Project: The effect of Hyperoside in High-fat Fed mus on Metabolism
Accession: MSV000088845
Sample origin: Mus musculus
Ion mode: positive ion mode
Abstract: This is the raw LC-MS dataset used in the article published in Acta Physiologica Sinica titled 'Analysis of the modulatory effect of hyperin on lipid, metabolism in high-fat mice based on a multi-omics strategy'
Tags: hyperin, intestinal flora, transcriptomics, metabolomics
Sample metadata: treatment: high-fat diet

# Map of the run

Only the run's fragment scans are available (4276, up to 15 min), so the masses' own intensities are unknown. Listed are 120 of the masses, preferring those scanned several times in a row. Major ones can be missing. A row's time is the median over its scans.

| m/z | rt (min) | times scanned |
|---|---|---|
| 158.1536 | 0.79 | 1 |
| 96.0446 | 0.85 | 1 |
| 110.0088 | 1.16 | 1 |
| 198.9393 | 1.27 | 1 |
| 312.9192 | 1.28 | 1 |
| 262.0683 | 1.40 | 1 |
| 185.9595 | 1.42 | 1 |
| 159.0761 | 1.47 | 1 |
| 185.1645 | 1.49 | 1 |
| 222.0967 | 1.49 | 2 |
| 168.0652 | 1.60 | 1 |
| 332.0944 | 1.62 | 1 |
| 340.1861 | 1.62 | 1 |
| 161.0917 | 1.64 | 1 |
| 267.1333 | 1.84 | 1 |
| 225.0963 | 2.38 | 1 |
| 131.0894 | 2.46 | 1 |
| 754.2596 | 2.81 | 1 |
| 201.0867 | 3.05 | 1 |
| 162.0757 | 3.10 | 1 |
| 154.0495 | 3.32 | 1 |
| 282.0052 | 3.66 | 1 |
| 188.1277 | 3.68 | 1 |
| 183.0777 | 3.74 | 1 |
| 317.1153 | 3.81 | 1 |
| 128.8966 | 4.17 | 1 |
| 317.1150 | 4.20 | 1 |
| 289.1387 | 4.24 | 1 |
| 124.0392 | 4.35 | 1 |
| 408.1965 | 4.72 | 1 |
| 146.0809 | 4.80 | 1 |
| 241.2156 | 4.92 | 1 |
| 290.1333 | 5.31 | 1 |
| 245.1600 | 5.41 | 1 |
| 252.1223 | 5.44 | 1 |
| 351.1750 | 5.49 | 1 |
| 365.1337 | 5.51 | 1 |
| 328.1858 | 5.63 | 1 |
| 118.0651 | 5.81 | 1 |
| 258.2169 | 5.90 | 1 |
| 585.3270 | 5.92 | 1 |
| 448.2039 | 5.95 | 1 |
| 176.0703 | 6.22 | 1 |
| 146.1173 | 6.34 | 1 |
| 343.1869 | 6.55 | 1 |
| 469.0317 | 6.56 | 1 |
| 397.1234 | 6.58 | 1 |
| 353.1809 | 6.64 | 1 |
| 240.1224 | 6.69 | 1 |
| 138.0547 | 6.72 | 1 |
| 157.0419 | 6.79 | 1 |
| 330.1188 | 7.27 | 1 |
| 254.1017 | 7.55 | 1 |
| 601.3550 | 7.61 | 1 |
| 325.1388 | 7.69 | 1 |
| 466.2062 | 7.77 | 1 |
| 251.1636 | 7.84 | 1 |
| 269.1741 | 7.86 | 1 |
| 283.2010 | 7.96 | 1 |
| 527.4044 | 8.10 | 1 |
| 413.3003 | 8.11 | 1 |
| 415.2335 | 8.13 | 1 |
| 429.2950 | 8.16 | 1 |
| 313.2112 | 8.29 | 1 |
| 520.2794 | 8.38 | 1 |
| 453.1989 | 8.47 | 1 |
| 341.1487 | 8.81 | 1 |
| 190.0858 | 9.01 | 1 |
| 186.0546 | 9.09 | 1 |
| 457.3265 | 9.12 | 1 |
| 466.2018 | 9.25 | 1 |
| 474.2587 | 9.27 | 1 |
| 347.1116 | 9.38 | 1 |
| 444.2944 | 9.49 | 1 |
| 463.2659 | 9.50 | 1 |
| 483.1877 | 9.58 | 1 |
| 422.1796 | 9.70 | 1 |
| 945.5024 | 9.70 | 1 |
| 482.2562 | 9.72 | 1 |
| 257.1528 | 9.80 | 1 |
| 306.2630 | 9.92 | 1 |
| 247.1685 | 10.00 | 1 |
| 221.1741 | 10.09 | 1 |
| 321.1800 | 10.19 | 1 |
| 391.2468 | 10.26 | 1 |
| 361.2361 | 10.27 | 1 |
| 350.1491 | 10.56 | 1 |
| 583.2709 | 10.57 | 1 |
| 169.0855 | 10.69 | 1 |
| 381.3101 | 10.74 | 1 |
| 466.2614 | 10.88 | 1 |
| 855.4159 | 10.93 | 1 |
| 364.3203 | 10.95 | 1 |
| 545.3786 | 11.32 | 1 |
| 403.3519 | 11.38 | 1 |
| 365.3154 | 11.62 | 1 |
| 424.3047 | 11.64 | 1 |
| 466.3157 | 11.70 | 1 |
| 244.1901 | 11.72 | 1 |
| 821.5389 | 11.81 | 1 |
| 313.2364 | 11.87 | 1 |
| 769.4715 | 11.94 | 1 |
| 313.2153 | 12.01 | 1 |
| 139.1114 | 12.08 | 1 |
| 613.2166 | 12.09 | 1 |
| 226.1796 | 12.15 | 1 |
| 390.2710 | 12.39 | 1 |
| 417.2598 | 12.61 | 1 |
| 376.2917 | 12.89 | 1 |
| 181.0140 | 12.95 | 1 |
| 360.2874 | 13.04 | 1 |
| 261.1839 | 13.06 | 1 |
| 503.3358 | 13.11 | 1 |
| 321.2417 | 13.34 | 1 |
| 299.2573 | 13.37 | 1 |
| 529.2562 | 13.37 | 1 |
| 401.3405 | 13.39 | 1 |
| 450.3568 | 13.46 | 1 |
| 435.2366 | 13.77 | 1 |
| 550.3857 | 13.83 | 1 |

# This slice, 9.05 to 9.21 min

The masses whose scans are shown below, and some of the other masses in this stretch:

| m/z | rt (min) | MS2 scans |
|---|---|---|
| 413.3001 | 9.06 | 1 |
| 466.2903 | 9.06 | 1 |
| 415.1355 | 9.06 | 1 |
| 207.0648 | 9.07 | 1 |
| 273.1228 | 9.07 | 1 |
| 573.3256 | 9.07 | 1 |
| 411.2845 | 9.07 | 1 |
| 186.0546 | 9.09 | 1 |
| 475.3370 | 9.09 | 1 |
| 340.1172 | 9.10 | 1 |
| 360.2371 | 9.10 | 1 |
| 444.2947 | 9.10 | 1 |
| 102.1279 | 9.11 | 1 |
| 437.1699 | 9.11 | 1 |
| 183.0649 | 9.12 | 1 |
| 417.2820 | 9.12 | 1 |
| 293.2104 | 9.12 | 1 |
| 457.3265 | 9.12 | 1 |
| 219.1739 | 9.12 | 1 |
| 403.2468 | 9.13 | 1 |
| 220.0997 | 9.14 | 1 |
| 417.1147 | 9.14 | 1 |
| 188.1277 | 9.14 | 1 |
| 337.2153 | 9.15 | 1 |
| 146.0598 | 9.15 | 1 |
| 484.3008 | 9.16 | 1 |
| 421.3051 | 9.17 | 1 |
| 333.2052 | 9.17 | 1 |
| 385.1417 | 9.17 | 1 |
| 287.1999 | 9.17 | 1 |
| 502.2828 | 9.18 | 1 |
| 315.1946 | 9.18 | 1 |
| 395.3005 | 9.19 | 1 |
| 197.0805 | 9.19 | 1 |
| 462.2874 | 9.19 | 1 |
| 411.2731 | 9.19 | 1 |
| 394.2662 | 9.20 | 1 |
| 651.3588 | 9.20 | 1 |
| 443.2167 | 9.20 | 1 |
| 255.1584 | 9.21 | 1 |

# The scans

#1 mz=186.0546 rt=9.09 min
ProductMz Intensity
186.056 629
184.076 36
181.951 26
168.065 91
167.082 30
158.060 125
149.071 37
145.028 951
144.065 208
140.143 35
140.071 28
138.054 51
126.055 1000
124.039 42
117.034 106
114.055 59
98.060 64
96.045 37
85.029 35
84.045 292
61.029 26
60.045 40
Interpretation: Ion formula C11H8NO2+; adduct and structure open.

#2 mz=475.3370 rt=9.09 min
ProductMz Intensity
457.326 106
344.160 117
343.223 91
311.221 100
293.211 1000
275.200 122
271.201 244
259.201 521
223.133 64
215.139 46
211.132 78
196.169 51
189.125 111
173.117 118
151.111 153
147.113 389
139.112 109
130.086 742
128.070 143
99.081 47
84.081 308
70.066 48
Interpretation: Best ion formula, uncertain: C24H47N2O7+. (p = 0.59).
Annotated peaks:
- 457.326 C24H45N2O6+
- 343.223 C17H31N2O5+
- 311.221 C18H31O4+
- 271.201 C14H27N2O3+
- 259.201 C13H27N2O3+
- 223.133 C13H19O3+
- 215.139 C10H19N2O3+
- 211.132 C12H19O3+
- 196.169 C12H22NO+
- 173.117 C9H17O3+
- 151.111 C10H15O+
- 147.113 C6H15N2O2+
- 139.112 C9H15O+
- 130.086 C6H12NO2+
- 128.070 C6H10NO2+
- 99.081 C6H11O+
- 84.081 C5H10N+
- 70.066 C4H8N+

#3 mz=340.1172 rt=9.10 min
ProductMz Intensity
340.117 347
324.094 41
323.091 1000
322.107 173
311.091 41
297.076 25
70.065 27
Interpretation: Likely formula C19H17NO5 ([M+H]+, ion C19H18NO5+). (p = 0.97).
Annotated peaks:
- 340.117 precursor
- 323.091 C19H15O5+
- 322.107 C19H16NO4+
- 311.091 C18H15O5+
Possible structures for C19H17NO5 [M+H]+ (probability):
- O=c1cc(-c2ccc(O)cc2)oc2cc(O)c(C3CCCN3)c(O)c12 (in silico) 17%
- none of these 83%

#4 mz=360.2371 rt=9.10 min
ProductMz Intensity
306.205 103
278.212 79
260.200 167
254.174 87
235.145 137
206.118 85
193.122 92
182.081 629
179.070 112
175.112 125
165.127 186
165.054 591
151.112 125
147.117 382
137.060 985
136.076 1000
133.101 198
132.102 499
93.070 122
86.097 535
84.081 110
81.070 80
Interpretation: Best ion formula, uncertain: C18H34NO6+. (p = 0.57).
Annotated peaks:
- 278.212 C17H28NO2+
- 260.200 C17H26NO+
- 193.122 C12H17O2+
- 182.081 C9H12NO3+
- 179.070 C10H11O3+
- 175.112 C12H15O+
- 165.127 C11H17O+
- 165.054 C9H9O3+
- 151.112 C10H15O+
- 147.117 C11H15+
- 137.060 C8H9O2+
- 136.076 C8H10NO+
- 133.101 C10H13+
- 132.102 C6H14NO2+
- 93.070 C7H9+
- 86.097 C5H12N+
- 84.081 C5H10N+
- 81.070 C6H9+

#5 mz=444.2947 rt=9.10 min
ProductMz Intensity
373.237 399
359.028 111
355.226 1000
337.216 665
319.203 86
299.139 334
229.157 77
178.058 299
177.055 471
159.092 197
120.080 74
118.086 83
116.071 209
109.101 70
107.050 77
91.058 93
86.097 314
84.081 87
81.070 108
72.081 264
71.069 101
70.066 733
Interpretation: By mass alone: 120.080 C8H10N+, 118.086 C5H12NO2+, 116.071 C5H10NO2+, 109.101 C8H13+, 107.050 C7H7O+, 86.097 C5H12N+, 84.081 C5H10N+. No confident formula. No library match.

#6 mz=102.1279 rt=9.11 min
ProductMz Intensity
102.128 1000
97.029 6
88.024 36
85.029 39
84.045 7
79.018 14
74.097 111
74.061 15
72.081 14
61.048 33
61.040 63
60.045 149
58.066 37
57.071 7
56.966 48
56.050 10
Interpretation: Likely formula C6H15N ([M+H]+, ion C6H16N+).

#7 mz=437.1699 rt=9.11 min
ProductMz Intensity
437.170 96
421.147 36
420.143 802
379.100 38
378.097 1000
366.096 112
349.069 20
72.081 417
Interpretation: Best ion formula, uncertain: C24H25N2O6+. (p = 0.82).
Annotated peaks:
- 437.170 precursor
- 420.143 C24H22NO6+
- 378.097 C21H16NO6+
- 366.096 C20H16NO6+
- 72.081 C4H10N+

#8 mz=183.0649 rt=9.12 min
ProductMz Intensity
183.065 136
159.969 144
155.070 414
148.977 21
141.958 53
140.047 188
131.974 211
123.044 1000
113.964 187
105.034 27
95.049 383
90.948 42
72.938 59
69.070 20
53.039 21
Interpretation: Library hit: Syringaldehyde; C9H10O4; [M+H]+; COc1cc(C=O)cc(OC)c1O.
Annotated peaks:
- 183.065 precursor
- 155.070 C8H11O3+
- 140.047 C7H8O3+•
- 123.044 C7H7O2+
- 95.049 C6H7O+
- 53.039 C4H5+

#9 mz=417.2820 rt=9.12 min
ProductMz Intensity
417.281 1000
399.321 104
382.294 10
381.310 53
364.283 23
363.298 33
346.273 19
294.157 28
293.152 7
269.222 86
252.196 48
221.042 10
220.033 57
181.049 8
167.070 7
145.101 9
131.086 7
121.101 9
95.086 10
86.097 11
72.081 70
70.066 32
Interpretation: By mass alone: 145.101 C11H13+, 131.086 C10H11+, 121.101 C9H13+, 95.086 C7H11+. No confident formula. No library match.

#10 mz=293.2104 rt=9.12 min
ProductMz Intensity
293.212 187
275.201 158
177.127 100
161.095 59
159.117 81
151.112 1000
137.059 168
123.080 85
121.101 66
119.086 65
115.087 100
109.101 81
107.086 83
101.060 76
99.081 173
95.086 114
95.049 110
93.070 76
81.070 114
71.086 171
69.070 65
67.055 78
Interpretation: Ion formula C18H29O3+; adduct and structure open. (p = 1.00).
Annotated peaks:
- 293.212 precursor
- 275.201 C18H27O2+
- 177.127 C12H17O+
- 161.095 C11H13O+
- 159.117 C12H15+
- 151.112 C10H15O+
- 137.059 C8H9O2+
- 123.080 C8H11O+
- 121.101 C9H13+
- 119.086 C9H11+
- 109.101 C8H13+
- 107.086 C8H11+
- 101.060 C5H9O2+
- 99.081 C6H11O+
- 95.086 C7H11+
- 95.049 C6H7O+
- 93.070 C7H9+
- 81.070 C6H9+
- 71.086 C5H11+
- 69.070 C5H9+
- 67.055 C5H7+

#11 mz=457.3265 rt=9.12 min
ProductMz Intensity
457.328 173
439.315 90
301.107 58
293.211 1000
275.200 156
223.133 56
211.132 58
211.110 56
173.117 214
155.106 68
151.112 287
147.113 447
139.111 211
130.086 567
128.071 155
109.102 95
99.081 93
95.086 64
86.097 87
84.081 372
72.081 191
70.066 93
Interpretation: Tentative formulas, best first: C24H45N2O6+ 0.90. Top candidate: [M+H]+ of C24H44N2O6. Under C24H45N2O6+: peaks explained: 293.211 C18H29O3+, 223.133 C13H19O3+, 211.132 C12H19O3+, 173.117 C9H17O3+, 155.106 C9H15O2+, 151.112 C10H15O+, 147.113 C6H15N2O2+, 139.111 C9H15O+, 130.086 C6H12NO2+, 128.071 C6H10NO2+, 109.102 C8H13+, 99.081 C6H11O+, 95.086 C7H11+, 86.097 C5H12N+, 84.081 C5H10N+, 72.081 C4H10N+, 70.066 C4H8N+. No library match.

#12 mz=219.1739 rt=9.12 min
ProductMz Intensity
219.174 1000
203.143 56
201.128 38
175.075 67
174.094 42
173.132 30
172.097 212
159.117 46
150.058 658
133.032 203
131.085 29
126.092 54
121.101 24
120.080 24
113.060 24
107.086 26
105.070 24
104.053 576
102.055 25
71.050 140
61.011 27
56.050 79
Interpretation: Best ion formula, uncertain: C15H23O+. Much of the strong signal is not assigned to this ion.

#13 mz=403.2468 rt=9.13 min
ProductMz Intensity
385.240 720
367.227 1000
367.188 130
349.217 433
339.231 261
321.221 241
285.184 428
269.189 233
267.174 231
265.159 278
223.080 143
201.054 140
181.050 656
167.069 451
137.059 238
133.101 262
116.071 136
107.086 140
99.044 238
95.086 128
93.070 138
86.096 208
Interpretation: Neutral losses: 2 H2O to 367.227, 3 H2O to 349.217, CH2O2 + H2O to 339.231. By mass alone: 133.101 C10H13+, 116.071 C5H10NO2+, 107.086 C8H11+, 99.044 C5H7O2+, 95.086 C7H11+, 93.070 C7H9+, 86.096 C5H12N+. No confident formula. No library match.

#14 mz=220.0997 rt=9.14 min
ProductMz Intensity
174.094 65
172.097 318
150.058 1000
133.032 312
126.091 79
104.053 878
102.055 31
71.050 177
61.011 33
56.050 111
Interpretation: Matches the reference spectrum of Met-C4:0. Formula C9H17NO3S, ion [M+H]+, structure CCCC(=O)NC(CCSC)C(=O)O.
Annotated peaks:
- 174.094 C8H16NOS+
- 172.097 C8H14NO3+
- 150.058 C5H12NO2S+ (piece *NC(CCSC)C(=O)O)
- 133.032 C5H9O2S+ (piece *C(CCSC)C(=O)O)
- 126.091 C7H12NO+
- 104.053 C4H10NS+
- 102.055 C4H8NO2+
- 71.050 C4H7O+ (piece *C(=O)CCC)
- 61.011 C2H5S+
- 56.050 C3H6N+

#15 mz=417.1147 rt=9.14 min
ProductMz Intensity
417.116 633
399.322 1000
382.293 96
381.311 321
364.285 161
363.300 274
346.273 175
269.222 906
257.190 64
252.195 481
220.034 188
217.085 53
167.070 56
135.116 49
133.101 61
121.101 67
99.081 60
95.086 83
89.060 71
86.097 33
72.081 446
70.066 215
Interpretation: By mass alone: 167.070 C9H11O3+, 133.101 C10H13+, 121.101 C9H13+, 99.081 C6H11O+, 95.086 C7H11+, 89.060 C4H9O2+. No confident formula. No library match.

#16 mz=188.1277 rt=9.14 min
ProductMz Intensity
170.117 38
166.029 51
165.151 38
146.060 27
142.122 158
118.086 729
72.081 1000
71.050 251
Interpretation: Likely formula C9H17NO3 ([M+H]+, ion C9H18NO3+). (p = 0.98).
Annotated peaks:
- 142.122 C8H16NO+
- 118.086 C5H12NO2+
- 72.081 C4H10N+
- 71.050 C4H7O+
Possible structures for C9H17NO3 [M+H]+ (probability):
- 2-(butanoylamino)pentanoic acid, CCCC(=O)NC(CCC)C(=O)O 6%
- 3-methyl-2-(2-methylpropanoylamino)butanoic acid, CC(C)C(=O)NC(C(=O)O)C(C)C 6%
- Val-C4:0, CCCC(=O)NC(C(=O)O)C(C)C (in silico) 4%
- none of these 84%

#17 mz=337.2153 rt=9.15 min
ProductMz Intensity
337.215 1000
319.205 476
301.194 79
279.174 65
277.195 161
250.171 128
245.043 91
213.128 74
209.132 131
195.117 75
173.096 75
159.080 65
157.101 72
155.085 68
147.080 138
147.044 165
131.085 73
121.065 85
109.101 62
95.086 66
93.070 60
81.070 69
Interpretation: Ion formula C23H29O2+; adduct and structure open. (p = 0.98).
Annotated peaks:
- 337.215 precursor
- 319.205 C23H27O+
- 301.194 C23H25+
- 279.174 C20H23O+
- 277.195 C21H25+
- 250.171 C19H22+•
- 213.128 C15H17O+
- 209.132 C16H17+
- 195.117 C15H15+
- 173.096 C12H13O+
- 159.080 C11H11O+
- 157.101 C12H13+
- 155.085 C12H11+
- 147.080 C10H11O+
- 147.044 C9H7O2+
- 131.085 C10H11+
- 121.065 C8H9O+
- 109.101 C8H13+
- 95.086 C7H11+
- 93.070 C7H9+
- 81.070 C6H9+

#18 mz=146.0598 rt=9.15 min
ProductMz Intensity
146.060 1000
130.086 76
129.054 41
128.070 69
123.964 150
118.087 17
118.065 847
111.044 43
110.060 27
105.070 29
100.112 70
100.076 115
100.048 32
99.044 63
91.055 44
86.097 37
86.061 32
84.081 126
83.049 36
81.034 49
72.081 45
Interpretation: Ion formula C9H8NO+; adduct and structure open. (p = 1.00).
Annotated peaks:
- 146.060 precursor
- 118.065 C8H8N+
- 91.055 C7H7+
- 81.034 C5H5O+

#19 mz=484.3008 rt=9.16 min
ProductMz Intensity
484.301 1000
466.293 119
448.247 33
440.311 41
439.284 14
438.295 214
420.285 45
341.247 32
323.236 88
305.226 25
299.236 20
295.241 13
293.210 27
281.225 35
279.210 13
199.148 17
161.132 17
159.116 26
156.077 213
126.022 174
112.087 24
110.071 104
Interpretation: Neutral losses: CO2 to 440.311, CH2O2 to 438.295, CH2O2 + H2O to 420.285. By mass alone: 161.132 C12H17+, 159.116 C12H15+, 156.077 C6H10N3O2+, 112.087 C5H10N3+, 110.071 C5H8N3+. No confident formula. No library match.

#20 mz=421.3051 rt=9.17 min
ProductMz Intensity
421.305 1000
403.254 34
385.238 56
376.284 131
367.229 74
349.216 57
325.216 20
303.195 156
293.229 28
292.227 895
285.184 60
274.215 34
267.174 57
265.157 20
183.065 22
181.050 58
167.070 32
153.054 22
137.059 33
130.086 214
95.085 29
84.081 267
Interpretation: Best ion formula, uncertain: C24H41N2O4+. (p = 0.73).
Annotated peaks:
- 421.305 precursor
- 376.284 C23H38NO3+
- 303.195 C19H27O3+
- 292.227 C18H30NO2+
- 181.050 C9H9O4+
- 130.086 C6H12NO2+
- 84.081 C5H10N+

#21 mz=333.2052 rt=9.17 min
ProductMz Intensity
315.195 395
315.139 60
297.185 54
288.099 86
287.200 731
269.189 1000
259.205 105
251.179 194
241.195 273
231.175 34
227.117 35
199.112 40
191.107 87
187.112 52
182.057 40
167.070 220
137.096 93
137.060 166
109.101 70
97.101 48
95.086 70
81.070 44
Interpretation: Ion formula C20H29O4+; adduct and structure open. (p = 1.00).
Annotated peaks:
- 315.195 C20H27O3+
- 297.185 C20H25O2+
- 287.200 C19H27O2+
- 269.189 C19H25O+
- 259.205 C18H27O+
- 251.179 C19H23+
- 241.195 C18H25+
- 191.107 C12H15O2+
- 187.112 C13H15O+
- 167.070 C9H11O3+
- 137.096 C9H13O+
- 137.060 C8H9O2+
- 109.101 C8H13+
- 97.101 C7H13+
- 95.086 C7H11+
- 81.070 C6H9+

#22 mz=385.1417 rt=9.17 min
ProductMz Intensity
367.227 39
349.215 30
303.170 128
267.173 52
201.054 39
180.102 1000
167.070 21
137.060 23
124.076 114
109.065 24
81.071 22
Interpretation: Tentative formulas, best first: C17H25N2O6S+ 0.52; C20H22ClN4O2+ 0.48. Top candidate: [M+H]+ of C17H24N2O6S. Under C17H25N2O6S+: assigned product ions: 303.170 C17H23N2O3+, 180.102 C10H14NO2+, 124.076 C7H10NO+. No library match.

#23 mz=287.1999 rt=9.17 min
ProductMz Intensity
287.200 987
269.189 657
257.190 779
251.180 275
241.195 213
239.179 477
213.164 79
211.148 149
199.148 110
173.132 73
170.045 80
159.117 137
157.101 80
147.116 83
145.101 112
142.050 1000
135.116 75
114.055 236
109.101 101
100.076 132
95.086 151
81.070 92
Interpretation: Ion formula C19H27O2+; adduct and structure open. (p = 1.00).
Annotated peaks:
- 287.200 precursor
- 269.189 C19H25O+
- 257.190 C18H25O+
- 251.180 C19H23+
- 241.195 C18H25+
- 239.179 C18H23+
- 213.164 C16H21+
- 211.148 C16H19+
- 199.148 C15H19+
- 173.132 C13H17+
- 159.117 C12H15+
- 157.101 C12H13+
- 147.116 C11H15+
- 145.101 C11H13+
- 135.116 C10H15+
- 109.101 C8H13+
- 95.086 C7H11+
- 81.070 C6H9+

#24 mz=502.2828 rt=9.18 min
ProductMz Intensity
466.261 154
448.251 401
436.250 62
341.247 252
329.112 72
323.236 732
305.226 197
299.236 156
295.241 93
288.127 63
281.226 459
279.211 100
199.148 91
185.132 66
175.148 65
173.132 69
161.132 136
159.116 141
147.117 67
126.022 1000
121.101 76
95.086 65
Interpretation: Likely formula C25H43NO7S ([M+H]+, ion C25H44NO7S+). (p = 0.97).
Annotated peaks:
- 448.251 C25H38NO4S+
- 341.247 C23H33O2+
- 323.236 C23H31O+
- 305.226 C23H29+
- 299.236 C21H31O+
- 295.241 C22H31+
- 288.127 C13H22NO4S+
- 199.148 C15H19+
- 185.132 C14H17+
- 175.148 C13H19+
- 173.132 C13H17+
- 161.132 C12H17+
- 159.116 C12H15+
- 147.117 C11H15+
- 126.022 C2H8NO3S+
- 121.101 C9H13+
- 95.086 C7H11+
Possible structures for C25H43NO7S [M+H]+ (probability):
- CC(CC(=O)NCCS(=O)(=O)O)C1CCC2C3C(O)C(O)C4CC(O)CCC4(C)C3CCC12C (in silico) 21%
- CC12CCC(O)CC1CC(O)C1C2CC(O)C2(C)C(CCCC(=O)NCCS(=O)(=O)O)CCC12 5%
- CC(CC(=O)NCCS(=O)(=O)O)C1CCC2C3C(O)CC4CC(O)CCC4(C)C3CC(O)C12C 3%
- none of these 71%

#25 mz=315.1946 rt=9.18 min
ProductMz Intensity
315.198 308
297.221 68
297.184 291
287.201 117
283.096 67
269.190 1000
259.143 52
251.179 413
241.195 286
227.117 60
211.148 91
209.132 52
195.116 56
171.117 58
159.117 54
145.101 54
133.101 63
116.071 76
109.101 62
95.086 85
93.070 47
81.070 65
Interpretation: Ion formula C20H27O3+; adduct and structure open. (p = 1.00).
Annotated peaks:
- 315.198 precursor
- 297.184 C20H25O2+
- 287.201 C19H27O2+
- 269.190 C19H25O+
- 251.179 C19H23+
- 241.195 C18H25+
- 211.148 C16H19+
- 209.132 C16H17+
- 195.116 C15H15+
- 171.117 C13H15+
- 159.117 C12H15+
- 145.101 C11H13+
- 133.101 C10H13+
- 109.101 C8H13+
- 95.086 C7H11+
- 93.070 C7H9+
- 81.070 C6H9+

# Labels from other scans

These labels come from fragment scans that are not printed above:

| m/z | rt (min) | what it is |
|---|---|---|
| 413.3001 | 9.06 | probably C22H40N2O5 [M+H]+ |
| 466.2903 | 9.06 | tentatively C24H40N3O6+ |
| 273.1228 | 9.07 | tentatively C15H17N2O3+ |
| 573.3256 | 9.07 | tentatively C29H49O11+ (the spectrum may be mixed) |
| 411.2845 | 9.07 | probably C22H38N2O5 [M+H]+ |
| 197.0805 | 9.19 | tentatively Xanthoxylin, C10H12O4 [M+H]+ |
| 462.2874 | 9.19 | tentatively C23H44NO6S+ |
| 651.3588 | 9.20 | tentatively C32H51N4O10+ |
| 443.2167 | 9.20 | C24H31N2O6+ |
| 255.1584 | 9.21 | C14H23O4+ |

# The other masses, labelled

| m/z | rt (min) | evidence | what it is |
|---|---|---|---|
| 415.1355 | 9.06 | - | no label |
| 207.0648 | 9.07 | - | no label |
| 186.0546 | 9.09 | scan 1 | probably C11H8NO2+ |
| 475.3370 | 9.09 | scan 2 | tentatively C24H47N2O7+ |
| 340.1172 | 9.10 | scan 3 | probably C19H17NO5 [M+H]+ |
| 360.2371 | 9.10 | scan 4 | tentatively C18H34NO6+ |
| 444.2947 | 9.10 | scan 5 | no label |
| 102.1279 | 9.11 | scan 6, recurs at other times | probably C6H15N [M+H]+ (perhaps background, or a peak's tail) |
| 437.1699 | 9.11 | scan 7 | tentatively C24H25N2O6+ |
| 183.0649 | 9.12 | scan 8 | putatively Syringaldehyde, C9H10O4 [M+H]+ |
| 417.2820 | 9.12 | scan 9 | no label |
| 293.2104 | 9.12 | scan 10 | C18H29O3+ |
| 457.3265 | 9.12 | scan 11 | no label |
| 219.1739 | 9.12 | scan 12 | tentatively C15H23O+ (the spectrum may be mixed) |
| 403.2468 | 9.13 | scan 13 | no label |
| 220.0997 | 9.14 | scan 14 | putatively Met-C4:0, C9H17NO3S [M+H]+ |
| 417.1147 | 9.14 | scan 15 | no label |
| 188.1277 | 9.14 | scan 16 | probably C9H17NO3 [M+H]+ |
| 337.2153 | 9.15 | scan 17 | C23H29O2+ |
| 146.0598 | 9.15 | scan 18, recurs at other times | C9H8NO+ (perhaps background, or a peak's tail) |
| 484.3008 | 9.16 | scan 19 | no label |
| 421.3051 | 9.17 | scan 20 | tentatively C24H41N2O4+ |
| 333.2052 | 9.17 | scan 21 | C20H29O4+ |
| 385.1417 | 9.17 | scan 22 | no label |
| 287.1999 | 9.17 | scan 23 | C19H27O2+ |
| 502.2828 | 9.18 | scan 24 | probably C25H43NO7S [M+H]+ |
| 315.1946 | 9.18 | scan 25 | C20H27O3+ |
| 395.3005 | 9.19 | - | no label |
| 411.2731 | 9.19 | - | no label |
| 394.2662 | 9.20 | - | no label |